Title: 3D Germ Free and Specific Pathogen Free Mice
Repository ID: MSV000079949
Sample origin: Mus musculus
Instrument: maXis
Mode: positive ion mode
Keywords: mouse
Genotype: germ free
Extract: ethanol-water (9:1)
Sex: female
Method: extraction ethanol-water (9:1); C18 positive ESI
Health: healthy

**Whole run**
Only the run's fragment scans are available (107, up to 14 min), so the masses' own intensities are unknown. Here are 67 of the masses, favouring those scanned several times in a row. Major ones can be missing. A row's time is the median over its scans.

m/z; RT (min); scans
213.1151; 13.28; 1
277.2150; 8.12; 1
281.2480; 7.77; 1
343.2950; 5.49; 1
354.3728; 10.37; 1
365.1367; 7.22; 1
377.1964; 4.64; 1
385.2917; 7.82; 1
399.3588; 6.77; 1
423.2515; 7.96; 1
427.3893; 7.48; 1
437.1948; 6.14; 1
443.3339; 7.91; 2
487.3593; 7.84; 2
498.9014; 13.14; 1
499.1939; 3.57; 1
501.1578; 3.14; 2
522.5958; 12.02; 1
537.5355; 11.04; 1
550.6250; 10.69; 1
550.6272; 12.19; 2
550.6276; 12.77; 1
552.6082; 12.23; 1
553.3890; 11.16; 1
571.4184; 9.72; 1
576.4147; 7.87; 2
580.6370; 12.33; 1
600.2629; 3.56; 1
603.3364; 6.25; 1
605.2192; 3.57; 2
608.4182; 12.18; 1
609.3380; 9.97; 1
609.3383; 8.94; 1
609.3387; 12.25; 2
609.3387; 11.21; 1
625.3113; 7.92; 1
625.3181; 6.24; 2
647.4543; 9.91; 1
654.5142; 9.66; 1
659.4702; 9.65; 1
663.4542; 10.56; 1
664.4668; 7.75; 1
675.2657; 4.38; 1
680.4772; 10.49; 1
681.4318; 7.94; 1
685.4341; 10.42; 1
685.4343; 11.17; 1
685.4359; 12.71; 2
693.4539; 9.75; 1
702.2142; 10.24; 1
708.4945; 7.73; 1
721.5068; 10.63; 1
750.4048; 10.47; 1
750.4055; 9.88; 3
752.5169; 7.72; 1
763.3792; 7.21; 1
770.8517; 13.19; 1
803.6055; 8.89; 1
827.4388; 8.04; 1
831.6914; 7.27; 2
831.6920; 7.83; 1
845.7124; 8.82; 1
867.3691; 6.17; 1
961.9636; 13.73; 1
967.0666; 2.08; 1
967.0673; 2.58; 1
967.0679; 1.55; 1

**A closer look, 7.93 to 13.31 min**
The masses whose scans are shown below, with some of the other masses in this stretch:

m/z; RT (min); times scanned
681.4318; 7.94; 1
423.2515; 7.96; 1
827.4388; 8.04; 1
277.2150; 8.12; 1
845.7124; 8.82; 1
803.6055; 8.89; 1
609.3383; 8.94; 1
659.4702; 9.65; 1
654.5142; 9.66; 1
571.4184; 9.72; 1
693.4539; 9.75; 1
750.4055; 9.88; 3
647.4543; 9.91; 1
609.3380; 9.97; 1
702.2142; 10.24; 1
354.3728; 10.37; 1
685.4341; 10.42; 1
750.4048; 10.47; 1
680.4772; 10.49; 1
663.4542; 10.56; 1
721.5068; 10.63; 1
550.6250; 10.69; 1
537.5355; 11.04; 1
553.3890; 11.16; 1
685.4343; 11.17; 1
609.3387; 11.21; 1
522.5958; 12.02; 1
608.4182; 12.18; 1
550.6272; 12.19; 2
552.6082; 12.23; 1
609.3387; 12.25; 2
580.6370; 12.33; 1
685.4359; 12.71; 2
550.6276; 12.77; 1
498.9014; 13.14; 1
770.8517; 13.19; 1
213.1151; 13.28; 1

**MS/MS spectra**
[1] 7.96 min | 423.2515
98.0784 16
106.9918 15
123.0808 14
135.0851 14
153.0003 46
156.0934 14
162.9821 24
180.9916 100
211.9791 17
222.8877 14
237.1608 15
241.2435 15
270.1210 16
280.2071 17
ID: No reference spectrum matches. No formula scored well. Small ions: 123.0808 C8H11O+.

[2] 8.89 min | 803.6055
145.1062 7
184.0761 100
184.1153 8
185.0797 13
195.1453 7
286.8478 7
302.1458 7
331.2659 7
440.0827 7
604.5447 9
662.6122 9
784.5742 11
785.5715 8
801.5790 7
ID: Tentatively the lipid SM 42:7;O2 (C47H83N2O6P, [M+H]+). (p = 0.62).
Peak formulas, by exact mass:
- 184.0761 = C12H10NO+

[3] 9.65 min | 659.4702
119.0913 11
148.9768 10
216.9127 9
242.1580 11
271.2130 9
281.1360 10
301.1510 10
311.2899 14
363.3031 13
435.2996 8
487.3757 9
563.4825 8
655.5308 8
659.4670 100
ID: Best ion formula, uncertain: C34H68NaO10+. Another ion of the same compound would help confirm this.

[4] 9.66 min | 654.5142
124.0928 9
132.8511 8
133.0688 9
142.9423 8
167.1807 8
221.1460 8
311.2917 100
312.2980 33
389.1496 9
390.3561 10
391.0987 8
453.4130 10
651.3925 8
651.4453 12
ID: Best ion formula, uncertain: C34H72NO10+. This scan alone may not settle the call.

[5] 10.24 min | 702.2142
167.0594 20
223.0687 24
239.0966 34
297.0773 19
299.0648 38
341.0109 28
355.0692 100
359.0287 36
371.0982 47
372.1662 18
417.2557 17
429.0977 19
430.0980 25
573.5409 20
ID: Likely siloxane background ion. This scan alone may not settle the call. (p = 0.93)

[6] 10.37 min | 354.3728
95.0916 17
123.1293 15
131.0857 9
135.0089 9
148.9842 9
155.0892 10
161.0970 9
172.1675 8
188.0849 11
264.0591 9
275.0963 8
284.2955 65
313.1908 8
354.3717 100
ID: Ion C23H48NO+, likely [M+H]+ of C23H47NO; structure open.

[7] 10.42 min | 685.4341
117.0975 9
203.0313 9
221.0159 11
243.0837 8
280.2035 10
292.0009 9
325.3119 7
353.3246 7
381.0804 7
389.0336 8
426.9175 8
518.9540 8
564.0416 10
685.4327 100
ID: Composition C42H63NaO4P+; not identified further. Another ion of the same compound would help confirm this.

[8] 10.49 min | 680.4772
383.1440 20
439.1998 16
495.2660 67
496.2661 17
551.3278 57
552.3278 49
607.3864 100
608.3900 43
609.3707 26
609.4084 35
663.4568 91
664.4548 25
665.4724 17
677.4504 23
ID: Best ion formula, uncertain: C42H67NO4P+.

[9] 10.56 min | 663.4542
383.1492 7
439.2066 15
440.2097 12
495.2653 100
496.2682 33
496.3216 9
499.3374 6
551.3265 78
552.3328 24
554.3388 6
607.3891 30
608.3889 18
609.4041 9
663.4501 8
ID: Likely Tris(2,4-di-tert-butylphenyl)phosphate, CC(C)(C)c1ccc(OP(=O)(Oc2ccc(C(C)(C)C)cc2C(C)(C)C)Oc2ccc(C(C)(C)C)cc2C(C)(C)C)c(C(C)(C)C)c1 (C42H63O4P, [M+H]+). (p = 0.80). Likely class: Organic phosphoric acids and derivatives.
Candidates for C42H63O4P [M+H]+, with the chance of each:
- Tris(2,4-di-tert-butylphenyl)phosphate, CC(C)(C)c1ccc(OP(=O)(Oc2ccc(C(C)(C)C)cc2C(C)(C)C)Oc2ccc(C(C)(C)C)cc2C(C)(C)C)c(C(C)(C)C)c1: 80%
- not listed: 20%
Peak formulas, by exact mass:
- 440.2097 = C26H33O4P+•
- 495.2653 = C30H40O4P+
- 551.3265 = C34H48O4P+
- 607.3891 = C38H56O4P+ (loss of C4H8)
- 609.4041 = C38H58O4P+ (loss of C4H6)
- 663.4501 = precursor

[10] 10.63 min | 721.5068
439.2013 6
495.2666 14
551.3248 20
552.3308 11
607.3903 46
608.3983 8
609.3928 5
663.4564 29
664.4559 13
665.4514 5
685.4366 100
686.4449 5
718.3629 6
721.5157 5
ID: Best ion formula, uncertain: C44H70N2O4P+. Another ion of the same compound would help confirm this.

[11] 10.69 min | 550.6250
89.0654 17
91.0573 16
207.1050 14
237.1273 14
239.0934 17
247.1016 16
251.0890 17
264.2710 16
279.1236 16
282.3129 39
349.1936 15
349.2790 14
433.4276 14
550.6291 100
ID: Best ion formula, uncertain: C38H80N+. This scan alone may not settle the call. Much of the strong signal is not assigned to this ion.

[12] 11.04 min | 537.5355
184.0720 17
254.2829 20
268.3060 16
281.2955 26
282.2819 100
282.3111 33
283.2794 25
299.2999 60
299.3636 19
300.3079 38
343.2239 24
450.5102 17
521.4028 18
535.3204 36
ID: Best ion formula, uncertain: C34H69N2O2+. This scan alone may not settle the call. Much of the strong signal is not assigned to this ion.

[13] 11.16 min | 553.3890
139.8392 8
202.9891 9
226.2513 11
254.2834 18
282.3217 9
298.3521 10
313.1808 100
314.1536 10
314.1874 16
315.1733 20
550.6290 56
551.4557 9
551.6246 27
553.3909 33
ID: Best ion formula, uncertain: C33H54NaO5+. This scan alone may not settle the call.

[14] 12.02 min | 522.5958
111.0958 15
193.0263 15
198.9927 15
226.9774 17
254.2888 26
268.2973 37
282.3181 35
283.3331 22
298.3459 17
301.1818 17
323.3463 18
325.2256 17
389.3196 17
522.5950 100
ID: Best ion formula, uncertain: C36H76N+. Much of the strong signal is not assigned to this ion.

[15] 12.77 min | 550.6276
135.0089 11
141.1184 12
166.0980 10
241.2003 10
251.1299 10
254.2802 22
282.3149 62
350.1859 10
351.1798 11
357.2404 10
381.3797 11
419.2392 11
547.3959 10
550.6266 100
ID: Best ion formula, uncertain: C38H80N+.

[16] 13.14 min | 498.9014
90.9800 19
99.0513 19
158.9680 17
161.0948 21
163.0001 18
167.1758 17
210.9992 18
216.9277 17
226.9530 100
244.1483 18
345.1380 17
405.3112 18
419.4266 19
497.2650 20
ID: Likely salt cluster ion. This scan alone may not settle the call. (p = 0.71)

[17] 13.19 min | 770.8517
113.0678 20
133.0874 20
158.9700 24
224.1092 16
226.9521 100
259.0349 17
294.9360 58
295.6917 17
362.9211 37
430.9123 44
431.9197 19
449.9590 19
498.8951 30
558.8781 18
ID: Likely salt cluster ion. This scan alone may not settle the call. (p = 0.88)

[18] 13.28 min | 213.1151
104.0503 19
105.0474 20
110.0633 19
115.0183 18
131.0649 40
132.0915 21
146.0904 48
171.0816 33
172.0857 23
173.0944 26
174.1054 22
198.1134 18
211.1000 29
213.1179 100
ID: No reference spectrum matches. No formula scored well. Small ions: 104.0503 C7H6N+.

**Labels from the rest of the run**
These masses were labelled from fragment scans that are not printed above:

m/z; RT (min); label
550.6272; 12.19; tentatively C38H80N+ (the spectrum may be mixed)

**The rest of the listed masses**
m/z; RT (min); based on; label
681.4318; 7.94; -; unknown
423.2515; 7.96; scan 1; unknown
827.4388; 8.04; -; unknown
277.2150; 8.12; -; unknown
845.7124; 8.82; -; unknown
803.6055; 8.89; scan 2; tentatively SM 42:7;O2, C47H83N2O6P [M+H]+
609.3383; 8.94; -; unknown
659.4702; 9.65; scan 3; tentatively C34H68NaO10+
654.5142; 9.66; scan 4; tentatively C34H72NO10+
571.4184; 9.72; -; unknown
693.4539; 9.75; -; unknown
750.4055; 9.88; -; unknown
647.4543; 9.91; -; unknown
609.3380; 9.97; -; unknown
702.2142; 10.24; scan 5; probably a siloxane background ion
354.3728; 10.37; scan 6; probably C23H47NO [M+H]+
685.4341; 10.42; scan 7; probably C42H63NaO4P+
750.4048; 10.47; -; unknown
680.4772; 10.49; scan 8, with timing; probably [M+NH4]+ of the molecule that gives 663.4542 (likely Tris(2,4-di-tert-butylphenyl)phosphate), usually a lab contaminant
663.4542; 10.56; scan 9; likely Tris(2,4-di-tert-butylphenyl)phosphate, C42H63O4P [M+H]+, usually a lab contaminant
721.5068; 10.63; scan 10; tentatively C44H70N2O4P+
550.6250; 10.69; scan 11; tentatively C38H80N+ (the spectrum may be mixed)
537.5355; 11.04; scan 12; tentatively C34H69N2O2+ (the spectrum may be mixed)
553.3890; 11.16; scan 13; tentatively C33H54NaO5+
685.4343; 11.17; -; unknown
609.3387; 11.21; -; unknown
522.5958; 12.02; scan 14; tentatively C36H76N+ (the spectrum may be mixed)
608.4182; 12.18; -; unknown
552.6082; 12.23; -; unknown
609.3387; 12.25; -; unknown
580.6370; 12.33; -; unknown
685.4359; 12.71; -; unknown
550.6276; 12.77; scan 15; tentatively C38H80N+
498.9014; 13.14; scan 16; probably a salt cluster ion
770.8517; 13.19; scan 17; probably a salt cluster ion
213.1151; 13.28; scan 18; unknown

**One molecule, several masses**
- At 10.56 min, 2 masses probably come from one molecule, likely Tris(2,4-di-tert-butylphenyl)phosphate (C42H63O4P), usually a lab contaminant: 663.4542 [M+H]+ and 680.4772 [M+NH4]+.